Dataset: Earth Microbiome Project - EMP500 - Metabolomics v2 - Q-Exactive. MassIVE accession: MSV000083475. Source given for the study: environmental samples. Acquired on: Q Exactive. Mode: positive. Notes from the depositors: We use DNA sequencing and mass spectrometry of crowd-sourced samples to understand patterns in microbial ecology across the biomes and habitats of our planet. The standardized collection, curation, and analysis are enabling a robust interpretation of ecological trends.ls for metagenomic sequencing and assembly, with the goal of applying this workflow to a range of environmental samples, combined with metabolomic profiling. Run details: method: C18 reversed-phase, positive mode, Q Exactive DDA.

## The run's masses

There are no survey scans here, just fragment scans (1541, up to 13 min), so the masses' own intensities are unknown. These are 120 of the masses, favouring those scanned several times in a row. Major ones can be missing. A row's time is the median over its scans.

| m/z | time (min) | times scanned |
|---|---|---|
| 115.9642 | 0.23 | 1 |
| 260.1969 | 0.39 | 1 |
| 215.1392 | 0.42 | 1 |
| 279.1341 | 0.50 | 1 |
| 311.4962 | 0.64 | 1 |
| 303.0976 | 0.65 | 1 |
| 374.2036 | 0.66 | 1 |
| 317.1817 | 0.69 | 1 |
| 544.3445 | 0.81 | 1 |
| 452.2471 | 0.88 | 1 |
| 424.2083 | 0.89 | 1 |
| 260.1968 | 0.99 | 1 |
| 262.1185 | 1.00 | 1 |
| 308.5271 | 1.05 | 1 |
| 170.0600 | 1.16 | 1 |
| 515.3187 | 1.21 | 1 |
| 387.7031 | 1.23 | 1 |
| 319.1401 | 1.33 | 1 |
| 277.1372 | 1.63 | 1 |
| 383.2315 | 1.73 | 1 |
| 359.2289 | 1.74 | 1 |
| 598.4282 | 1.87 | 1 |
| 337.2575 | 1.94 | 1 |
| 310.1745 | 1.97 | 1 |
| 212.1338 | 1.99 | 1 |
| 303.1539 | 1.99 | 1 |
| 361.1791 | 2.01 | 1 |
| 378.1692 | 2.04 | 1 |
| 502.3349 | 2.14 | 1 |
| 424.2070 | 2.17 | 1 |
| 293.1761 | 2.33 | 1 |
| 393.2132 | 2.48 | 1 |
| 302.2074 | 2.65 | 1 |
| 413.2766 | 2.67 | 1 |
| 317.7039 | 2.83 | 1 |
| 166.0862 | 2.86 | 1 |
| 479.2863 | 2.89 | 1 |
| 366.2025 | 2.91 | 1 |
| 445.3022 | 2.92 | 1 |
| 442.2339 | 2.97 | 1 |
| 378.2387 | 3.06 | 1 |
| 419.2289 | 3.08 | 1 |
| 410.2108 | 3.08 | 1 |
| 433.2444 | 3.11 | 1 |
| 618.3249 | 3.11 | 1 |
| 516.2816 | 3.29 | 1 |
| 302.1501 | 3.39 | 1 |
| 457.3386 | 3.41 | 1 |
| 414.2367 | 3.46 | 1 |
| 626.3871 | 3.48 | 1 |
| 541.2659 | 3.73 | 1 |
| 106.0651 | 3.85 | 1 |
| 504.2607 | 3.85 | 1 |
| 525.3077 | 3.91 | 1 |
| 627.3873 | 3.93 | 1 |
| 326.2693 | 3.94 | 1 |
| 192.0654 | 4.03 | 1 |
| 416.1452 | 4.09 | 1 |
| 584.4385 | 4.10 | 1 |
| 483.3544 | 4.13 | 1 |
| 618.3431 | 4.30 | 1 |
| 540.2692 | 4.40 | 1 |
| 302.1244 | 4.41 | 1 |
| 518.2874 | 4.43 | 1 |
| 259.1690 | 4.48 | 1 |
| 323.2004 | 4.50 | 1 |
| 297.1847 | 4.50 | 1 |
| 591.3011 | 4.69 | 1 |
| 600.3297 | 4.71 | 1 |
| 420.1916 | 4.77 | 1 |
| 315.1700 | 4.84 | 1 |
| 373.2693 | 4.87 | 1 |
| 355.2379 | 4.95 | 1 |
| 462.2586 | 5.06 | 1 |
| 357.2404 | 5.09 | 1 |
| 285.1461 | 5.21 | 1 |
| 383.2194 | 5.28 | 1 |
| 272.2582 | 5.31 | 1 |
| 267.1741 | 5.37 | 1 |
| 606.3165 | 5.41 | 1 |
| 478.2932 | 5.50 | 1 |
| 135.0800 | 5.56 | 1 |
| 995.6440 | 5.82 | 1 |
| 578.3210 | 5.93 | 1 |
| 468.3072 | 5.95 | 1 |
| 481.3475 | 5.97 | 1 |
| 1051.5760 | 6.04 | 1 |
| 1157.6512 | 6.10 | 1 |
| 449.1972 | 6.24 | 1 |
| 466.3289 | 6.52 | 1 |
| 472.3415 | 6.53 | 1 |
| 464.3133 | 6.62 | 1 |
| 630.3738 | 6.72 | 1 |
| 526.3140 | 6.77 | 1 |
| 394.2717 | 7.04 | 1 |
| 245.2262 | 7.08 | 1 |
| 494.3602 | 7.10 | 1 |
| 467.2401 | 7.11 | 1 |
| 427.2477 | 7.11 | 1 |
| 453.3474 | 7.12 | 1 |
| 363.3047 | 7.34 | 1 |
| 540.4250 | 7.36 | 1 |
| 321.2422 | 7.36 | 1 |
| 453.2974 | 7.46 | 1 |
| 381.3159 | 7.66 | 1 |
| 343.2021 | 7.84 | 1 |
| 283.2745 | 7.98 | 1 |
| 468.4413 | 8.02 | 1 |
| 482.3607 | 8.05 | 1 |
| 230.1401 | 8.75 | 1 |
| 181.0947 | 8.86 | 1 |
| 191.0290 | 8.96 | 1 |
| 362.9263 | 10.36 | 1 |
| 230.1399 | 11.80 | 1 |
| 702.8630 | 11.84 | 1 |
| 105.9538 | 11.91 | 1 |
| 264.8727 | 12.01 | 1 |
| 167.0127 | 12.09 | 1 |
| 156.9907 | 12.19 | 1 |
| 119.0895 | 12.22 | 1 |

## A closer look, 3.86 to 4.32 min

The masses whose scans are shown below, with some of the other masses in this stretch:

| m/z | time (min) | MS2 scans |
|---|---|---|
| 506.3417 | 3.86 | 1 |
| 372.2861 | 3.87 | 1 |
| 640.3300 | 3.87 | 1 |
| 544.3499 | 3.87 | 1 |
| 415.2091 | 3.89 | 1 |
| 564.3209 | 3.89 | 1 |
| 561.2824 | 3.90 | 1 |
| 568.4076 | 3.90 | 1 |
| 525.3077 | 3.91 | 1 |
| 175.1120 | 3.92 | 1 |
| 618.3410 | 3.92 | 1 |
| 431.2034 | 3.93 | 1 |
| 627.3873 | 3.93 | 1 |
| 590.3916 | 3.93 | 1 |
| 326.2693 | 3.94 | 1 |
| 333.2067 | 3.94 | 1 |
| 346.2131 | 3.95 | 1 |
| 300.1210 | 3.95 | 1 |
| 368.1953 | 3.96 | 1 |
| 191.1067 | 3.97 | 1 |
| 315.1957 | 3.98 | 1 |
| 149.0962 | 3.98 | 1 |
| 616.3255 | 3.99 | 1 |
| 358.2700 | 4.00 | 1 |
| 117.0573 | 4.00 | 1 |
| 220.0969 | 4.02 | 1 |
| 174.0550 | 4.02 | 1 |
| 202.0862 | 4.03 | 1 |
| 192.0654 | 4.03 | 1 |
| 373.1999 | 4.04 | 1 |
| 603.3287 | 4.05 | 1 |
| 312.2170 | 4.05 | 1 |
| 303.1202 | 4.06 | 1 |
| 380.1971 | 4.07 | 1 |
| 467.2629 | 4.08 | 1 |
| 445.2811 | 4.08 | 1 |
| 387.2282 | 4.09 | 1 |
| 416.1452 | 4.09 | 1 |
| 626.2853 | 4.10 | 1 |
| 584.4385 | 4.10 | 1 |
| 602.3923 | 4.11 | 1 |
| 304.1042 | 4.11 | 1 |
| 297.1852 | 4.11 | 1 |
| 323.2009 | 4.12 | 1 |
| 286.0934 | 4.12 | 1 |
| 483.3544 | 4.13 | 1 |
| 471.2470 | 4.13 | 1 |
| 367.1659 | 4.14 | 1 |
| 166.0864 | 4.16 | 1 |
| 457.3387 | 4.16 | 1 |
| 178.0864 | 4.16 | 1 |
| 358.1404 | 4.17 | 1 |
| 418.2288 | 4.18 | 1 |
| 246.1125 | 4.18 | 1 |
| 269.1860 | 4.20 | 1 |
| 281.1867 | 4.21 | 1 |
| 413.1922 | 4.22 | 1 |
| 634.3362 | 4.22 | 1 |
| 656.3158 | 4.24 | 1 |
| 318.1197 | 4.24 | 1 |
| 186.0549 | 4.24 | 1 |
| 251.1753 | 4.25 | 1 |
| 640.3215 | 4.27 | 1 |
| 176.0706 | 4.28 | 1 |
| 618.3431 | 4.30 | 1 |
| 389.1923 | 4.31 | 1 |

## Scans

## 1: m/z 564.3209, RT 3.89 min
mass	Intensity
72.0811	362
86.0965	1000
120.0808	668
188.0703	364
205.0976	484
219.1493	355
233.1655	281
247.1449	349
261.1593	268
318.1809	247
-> By mass alone: 120.0808 C8H10N+, 86.0965 C5H12N+, 72.0811 C4H10N+.

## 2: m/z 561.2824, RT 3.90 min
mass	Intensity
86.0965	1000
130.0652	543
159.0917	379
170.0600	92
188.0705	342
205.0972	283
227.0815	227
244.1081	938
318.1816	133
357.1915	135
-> C30H37N6O5+; most likely C30H36N6O5 as [M+H]+. No structure assigned.

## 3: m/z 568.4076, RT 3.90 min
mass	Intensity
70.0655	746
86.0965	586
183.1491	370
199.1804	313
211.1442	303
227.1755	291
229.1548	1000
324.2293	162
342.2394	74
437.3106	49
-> C29H54N5O6+; most likely C29H53N5O6 as [M+H]+. No structure assigned.

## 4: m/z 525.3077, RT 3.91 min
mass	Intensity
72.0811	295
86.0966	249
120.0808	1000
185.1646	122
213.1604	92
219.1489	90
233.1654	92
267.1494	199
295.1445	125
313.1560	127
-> C29H41N4O5+; most likely C29H40N4O5 as [M+H]+. No structure assigned.

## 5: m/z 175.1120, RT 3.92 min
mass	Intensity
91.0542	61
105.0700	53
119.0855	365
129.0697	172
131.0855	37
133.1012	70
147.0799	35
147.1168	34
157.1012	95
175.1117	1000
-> Composition C12H15O+; not identified further.

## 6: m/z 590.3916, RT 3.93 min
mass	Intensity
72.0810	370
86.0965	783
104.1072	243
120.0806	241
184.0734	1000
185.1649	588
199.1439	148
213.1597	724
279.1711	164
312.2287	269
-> Appears at about the same time as scan 3, and the two masses fit one molecule, C29H53N5O6, as [M+H]+ there and [M+Na]+ here. Going by this scan only: By mass alone: 120.0806 C8H10N+, 104.1072 C5H14NO+, 86.0965 C5H12N+, 72.0810 C4H10N+.

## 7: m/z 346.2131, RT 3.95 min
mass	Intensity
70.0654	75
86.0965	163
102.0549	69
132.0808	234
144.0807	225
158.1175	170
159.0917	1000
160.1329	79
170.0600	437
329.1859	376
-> Tentatively CCOC(=O)C(CC(C)C)NC(=O)C(N)Cc1c[nH]c2ccccc12 or a related isomer (C19H27N3O3, [M+H]+). Class: Carboxylic acids and derivatives.

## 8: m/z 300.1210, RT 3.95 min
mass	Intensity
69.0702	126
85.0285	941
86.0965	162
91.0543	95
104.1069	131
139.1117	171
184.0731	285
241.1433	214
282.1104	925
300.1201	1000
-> Probably LPC 2:0, C10H22NO7P, as [M+H]+.

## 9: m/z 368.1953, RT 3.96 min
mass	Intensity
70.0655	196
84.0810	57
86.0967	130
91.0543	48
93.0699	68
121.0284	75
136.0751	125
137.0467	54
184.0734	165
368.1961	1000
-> Appears at about the same time as scan 7, and together they fit one molecule, C19H27N3O3, as [M+H]+ there and [M+Na]+ here. From this scan alone: By mass alone: 93.0699 C7H9+, 91.0543 C7H7+, 86.0967 C5H12N+, 84.0810 C5H10N+, 70.0655 C4H8N+.

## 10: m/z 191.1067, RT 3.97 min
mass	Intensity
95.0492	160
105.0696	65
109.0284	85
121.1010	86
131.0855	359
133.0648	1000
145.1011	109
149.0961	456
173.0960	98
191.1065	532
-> Composition C12H15O2+; not identified further.
Candidates for C12H16O3 [M+H-H2O]+, with the chance of each:
0.04 CC(=O)CCCC=CC1CC=CC(=O)O1 (in silico)
0.04 1-[(2R,5S)-5-(furan-3-yl)-2-methyloxolan-2-yl]propan-2-one, CC(=O)CC1(C)CCC(c2ccoc2)O1
0.04 2-[4-oxo-5-[(Z)-pent-2-enyl]cyclopent-2-en-1-yl]acetic acid, CCC=CCC1C(=O)C=CC1CC(=O)O
0.88 not listed

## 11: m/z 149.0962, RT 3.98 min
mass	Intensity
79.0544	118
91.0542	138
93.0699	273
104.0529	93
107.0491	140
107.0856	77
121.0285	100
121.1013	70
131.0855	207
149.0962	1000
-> Composition C10H13O+; not identified further.

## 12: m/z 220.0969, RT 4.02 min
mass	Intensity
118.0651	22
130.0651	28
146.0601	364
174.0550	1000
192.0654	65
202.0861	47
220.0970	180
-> Composition C12H14NO3+; not identified further.

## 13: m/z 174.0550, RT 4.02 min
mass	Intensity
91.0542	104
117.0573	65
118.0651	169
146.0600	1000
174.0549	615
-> Composition C10H8NO2+; not identified further.

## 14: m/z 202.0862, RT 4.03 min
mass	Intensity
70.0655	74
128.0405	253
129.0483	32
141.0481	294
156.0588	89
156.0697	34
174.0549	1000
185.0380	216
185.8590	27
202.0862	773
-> Best ion formula, uncertain: C12H12NO2+.

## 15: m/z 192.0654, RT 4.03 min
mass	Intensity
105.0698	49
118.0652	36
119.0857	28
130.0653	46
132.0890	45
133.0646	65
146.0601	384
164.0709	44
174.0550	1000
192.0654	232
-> Composition C10H10NO3+; not identified further.

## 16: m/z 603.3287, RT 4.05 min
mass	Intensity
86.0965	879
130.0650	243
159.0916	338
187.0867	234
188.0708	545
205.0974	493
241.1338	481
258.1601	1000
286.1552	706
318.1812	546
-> C33H43N6O5+; most likely C33H42N6O5 as [M+H]+. No structure assigned.

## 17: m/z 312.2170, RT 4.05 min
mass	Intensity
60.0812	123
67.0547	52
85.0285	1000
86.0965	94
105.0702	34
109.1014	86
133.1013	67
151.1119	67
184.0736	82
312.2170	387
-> Lipid: CAR 10:2 (C17H29NO4, [M+H]+).

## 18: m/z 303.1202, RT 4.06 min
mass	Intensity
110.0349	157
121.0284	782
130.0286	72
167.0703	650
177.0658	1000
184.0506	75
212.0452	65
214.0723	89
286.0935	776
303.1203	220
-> Composition C13H15N6O3+; not identified further.

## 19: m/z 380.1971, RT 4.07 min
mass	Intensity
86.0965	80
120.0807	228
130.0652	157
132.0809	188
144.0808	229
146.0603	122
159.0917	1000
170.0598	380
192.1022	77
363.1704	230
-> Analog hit: Trp-Phe | NC(Cc1c[nH]c2ccccc12)C(=O)NC(Cc1ccccc1)C(=O)O | [M+H]+ | delta +28.0313 | +C2H4. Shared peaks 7, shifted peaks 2. Likely C22H25N3O3, observed as [M+H]+. The scaffold is a hypothesis.

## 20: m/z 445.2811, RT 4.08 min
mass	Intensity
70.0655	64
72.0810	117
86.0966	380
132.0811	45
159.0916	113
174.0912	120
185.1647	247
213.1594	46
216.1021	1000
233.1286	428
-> C24H37N4O4+; most likely C24H36N4O4 as [M+H]+. No structure assigned. Class: Carboxylic acids and derivatives.

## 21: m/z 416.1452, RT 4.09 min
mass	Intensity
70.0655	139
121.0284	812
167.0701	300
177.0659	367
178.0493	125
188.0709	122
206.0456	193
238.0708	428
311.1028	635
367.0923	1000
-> C20H22N3O7+; most likely C20H21N3O7 as [M+H]+. No structure assigned.

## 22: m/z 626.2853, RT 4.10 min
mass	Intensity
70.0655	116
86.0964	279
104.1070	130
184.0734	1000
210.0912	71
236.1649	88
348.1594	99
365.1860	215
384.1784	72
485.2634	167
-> Candidate ion formulas, none certain: C34H41N3NaO7+, score 0.13. By mass alone: 104.1070 C5H14NO+, 86.0964 C5H12N+, 70.0655 C4H8N+.

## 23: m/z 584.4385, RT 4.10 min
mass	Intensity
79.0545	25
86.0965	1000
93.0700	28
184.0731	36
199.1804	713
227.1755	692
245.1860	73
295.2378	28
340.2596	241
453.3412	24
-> Tentatively CC(C)CC(N)C(=O)NC(CC(C)C)C(=O)NC(CC(C)C)C(=O)NC(CC(C)C)C(=O)NC(CC(C)C)C(=O)O or a related isomer (C30H57N5O6, [M+H]+).
Candidates for C30H57N5O6 [M+H]+, with the chance of each:
0.24 CC(C)CC(N)C(=O)NC(CC(C)C)C(=O)NC(CC(C)C)C(=O)NC(CC(C)C)C(=O)NC(CC(C)C)C(=O)O
0.76 not listed

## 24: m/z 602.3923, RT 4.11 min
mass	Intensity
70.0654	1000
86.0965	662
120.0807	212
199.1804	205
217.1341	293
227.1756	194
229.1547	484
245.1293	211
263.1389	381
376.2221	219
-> C32H52N5O6+; most likely C32H51N5O6 as [M+H]+. No structure assigned.

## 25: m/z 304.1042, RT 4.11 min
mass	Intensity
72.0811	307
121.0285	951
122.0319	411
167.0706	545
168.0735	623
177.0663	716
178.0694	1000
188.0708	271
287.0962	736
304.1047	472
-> By mass alone: 167.0706 C9H11O3+, 72.0811 C4H10N+.

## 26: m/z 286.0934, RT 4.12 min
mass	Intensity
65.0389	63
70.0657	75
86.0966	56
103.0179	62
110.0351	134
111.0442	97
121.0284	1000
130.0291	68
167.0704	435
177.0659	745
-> Best ion formula, uncertain: C13H12N5O3+.

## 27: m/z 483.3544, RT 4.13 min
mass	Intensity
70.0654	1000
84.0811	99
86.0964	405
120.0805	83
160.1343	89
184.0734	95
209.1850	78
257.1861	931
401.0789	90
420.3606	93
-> Candidate ion formulas, none certain: C25H47N4O5+, score 0.16. By mass alone: 120.0805 C8H10N+, 86.0964 C5H12N+, 84.0811 C5H10N+, 70.0654 C4H8N+.

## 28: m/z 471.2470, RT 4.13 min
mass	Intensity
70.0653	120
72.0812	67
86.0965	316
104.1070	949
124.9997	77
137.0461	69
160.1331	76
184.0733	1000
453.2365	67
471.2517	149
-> C19H40N2O9P+; most likely C19H39N2O9P as [M+H]+. No structure assigned.
Candidates for C19H39N2O9P [M+H]+, with the chance of each:
0.18 C[N+](C)(C)CCOP(=O)([O-])OCC(O)COC(=O)CCCCCCCC(=O)NCCO (in silico)
0.82 not listed

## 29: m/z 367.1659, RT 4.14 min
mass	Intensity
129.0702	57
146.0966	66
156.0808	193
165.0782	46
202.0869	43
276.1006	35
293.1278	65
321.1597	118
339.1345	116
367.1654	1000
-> C21H23N2O4+; most likely C21H22N2O4 as [M+H]+. No structure assigned.

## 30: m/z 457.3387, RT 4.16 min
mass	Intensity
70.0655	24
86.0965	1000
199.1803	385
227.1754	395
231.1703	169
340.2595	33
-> C23H45N4O5+; most likely C23H44N4O5 as [M+H]+. No structure assigned.

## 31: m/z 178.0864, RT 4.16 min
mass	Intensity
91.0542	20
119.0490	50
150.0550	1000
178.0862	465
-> Composition C10H12NO2+; not identified further.

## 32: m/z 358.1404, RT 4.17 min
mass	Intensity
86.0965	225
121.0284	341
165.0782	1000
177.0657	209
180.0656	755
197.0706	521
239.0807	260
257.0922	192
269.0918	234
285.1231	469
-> Candidate ion formulas, none certain: C18H20N3O5+, score 0.71. The first would be C18H19N3O5 as [M+H]+. By mass alone: 86.0965 C5H12N+.

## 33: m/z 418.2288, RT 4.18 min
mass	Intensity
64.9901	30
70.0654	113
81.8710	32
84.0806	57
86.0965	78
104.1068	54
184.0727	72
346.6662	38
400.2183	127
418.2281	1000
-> Candidate ion formulas, none certain: C16H36NO11+, score 0.73. The first would be C16H35NO11 as [M+H]+. Mass differences fit H2O to 400.2183. By mass alone: 104.1068 C5H14NO+, 86.0965 C5H12N+, 84.0806 C5H10N+, 70.0654 C4H8N+.

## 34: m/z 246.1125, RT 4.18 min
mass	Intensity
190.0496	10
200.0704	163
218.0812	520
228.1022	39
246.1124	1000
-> Composition C14H16NO3+; not identified further.

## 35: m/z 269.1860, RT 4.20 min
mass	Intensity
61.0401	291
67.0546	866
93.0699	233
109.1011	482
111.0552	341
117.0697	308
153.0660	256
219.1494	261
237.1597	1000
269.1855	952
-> C14H25N2O3+; most likely C14H24N2O3 as [M+H]+. No structure assigned.

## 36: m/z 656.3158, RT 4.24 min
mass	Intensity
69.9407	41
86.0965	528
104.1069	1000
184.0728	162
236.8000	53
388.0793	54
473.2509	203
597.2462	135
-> Best ion formula, uncertain: C30H52NNaO11P+.

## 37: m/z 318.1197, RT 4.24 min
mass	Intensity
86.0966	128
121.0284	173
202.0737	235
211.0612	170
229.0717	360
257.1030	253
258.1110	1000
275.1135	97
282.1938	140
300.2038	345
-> By mass alone: 86.0966 C5H12N+.

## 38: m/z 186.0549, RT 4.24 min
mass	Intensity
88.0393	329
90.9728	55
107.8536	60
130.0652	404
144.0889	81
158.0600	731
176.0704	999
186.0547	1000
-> Best ion formula, uncertain: C11H8NO2+.

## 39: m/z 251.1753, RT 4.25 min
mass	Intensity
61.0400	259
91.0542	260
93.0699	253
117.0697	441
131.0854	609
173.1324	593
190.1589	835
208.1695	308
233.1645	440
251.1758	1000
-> Appears at about the same time as scan 35, and the two masses fit one molecule, C14H24N2O3, as [M+H]+ there and [M+H-H2O]+ here. That would make the ion C14H23N2O2+.

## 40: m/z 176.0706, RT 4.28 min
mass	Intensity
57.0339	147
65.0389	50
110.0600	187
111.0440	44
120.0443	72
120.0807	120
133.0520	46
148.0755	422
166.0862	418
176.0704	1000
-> Composition C10H10NO2+; not identified further.

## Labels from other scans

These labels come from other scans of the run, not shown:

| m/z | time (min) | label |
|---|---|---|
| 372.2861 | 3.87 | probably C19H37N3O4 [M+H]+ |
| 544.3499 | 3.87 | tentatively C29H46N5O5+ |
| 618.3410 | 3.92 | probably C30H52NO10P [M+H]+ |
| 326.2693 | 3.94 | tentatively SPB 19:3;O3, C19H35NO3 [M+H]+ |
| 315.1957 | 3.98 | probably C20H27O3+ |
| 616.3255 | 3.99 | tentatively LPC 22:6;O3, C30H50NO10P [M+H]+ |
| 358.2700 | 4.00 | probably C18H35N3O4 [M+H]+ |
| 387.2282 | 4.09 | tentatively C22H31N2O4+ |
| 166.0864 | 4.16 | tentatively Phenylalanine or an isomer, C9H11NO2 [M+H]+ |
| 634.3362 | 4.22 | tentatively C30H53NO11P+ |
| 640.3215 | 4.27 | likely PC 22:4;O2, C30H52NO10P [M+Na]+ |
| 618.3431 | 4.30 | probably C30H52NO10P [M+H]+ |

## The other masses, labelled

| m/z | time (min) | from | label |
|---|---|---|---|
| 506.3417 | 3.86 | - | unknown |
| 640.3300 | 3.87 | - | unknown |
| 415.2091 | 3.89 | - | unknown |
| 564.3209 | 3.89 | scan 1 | unknown |
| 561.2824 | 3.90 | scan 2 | probably C30H36N6O5 [M+H]+ |
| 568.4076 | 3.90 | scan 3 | probably C29H53N5O6 [M+H]+ |
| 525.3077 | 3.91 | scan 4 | probably C29H40N4O5 [M+H]+ |
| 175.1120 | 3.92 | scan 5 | C12H15O+ |
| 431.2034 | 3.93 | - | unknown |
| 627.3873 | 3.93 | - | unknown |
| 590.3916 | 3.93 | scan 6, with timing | probably [M+Na]+ of the molecule that gives 568.4076 (C29H53N5O6) |
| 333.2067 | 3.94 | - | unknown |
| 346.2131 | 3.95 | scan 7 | tentatively CCOC(=O)C(CC(C)C)NC(=O)C(N)Cc1c[nH]c2ccccc12 or an isomer, C19H27N3O3 [M+H]+ |
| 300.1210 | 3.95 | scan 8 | likely LPC 2:0, C10H22NO7P [M+H]+, often an added standard |
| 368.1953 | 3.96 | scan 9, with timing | probably [M+Na]+ of the molecule that gives 346.2131 (tentatively CCOC(=O)C(CC(C)C)NC(=O)C(N)Cc1c[nH]c2ccccc12 or an isomer) |
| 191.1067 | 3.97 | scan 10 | C12H15O2+ |
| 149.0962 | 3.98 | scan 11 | C10H13O+ |
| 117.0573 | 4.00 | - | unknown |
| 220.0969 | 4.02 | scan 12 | C12H14NO3+ |
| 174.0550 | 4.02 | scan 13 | C10H8NO2+ |
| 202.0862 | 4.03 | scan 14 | tentatively C12H12NO2+ |
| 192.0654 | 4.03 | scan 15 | C10H10NO3+ |
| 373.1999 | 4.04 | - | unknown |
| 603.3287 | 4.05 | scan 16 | probably C33H42N6O5 [M+H]+ |
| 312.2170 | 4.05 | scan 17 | CAR 10:2, C17H29NO4 [M+H]+ |
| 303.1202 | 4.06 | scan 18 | C13H15N6O3+ |
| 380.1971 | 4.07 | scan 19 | probably C22H25N3O3 [M+H]+ |
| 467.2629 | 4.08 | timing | probably [M+Na]+ of the molecule that gives 445.2811 (C24H36N4O4) |
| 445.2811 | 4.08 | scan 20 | probably C24H36N4O4 [M+H]+ |
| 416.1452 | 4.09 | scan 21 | probably C20H21N3O7 [M+H]+ |
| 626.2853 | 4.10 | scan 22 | unknown |
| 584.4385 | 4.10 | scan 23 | tentatively CC(C)CC(N)C(=O)NC(CC(C)C)C(=O)NC(CC(C)C)C(=O)NC(CC(C)C)C(=O)NC(CC(C)C)C(=O)O or an isomer, C30H57N5O6 [M+H]+ |
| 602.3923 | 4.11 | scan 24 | probably C32H51N5O6 [M+H]+ |
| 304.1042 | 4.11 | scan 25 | unknown |
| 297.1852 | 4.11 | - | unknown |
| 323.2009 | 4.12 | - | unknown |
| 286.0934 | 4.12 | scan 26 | tentatively C13H12N5O3+ |
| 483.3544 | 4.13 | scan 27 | unknown |
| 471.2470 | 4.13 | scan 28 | probably C19H39N2O9P [M+H]+ |
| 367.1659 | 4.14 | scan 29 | probably C21H22N2O4 [M+H]+ |
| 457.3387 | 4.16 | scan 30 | probably C23H44N4O5 [M+H]+ |
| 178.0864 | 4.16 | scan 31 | C10H12NO2+ |
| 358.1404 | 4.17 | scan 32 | unknown |
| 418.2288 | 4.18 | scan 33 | unknown |
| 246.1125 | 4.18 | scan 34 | C14H16NO3+ |
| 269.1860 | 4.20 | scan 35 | probably C14H24N2O3 [M+H]+ |
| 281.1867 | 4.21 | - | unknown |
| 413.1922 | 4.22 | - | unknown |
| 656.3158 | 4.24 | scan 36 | tentatively C30H52NNaO11P+ |
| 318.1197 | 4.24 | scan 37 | unknown |
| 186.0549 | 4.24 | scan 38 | tentatively C11H8NO2+ |
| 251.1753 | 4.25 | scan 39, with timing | probably [M+H-H2O]+ of the molecule that gives 269.1860 (C14H24N2O3) |
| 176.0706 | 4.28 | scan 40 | C10H10NO2+ |
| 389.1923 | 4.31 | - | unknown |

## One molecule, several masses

- At 3.90 min, 2 masses probably come from one molecule, C29H53N5O6: 568.4076 [M+H]+ and 590.3916 [M+Na]+.
- At 3.95 min, 2 masses probably come from one molecule, tentatively CCOC(=O)C(CC(C)C)NC(=O)C(N)Cc1c[nH]c2ccccc12 or an isomer (C19H27N3O3): 346.2131 [M+H]+ and 368.1953 [M+Na]+.
- At 4.08 min, 2 masses probably come from one molecule, C24H36N4O4: 445.2811 [M+H]+ and 467.2629 [M+Na]+.
- At 4.20 min, 2 masses probably come from one molecule, C14H24N2O3: 269.1860 [M+H]+ and 251.1753 [M+H-H2O]+.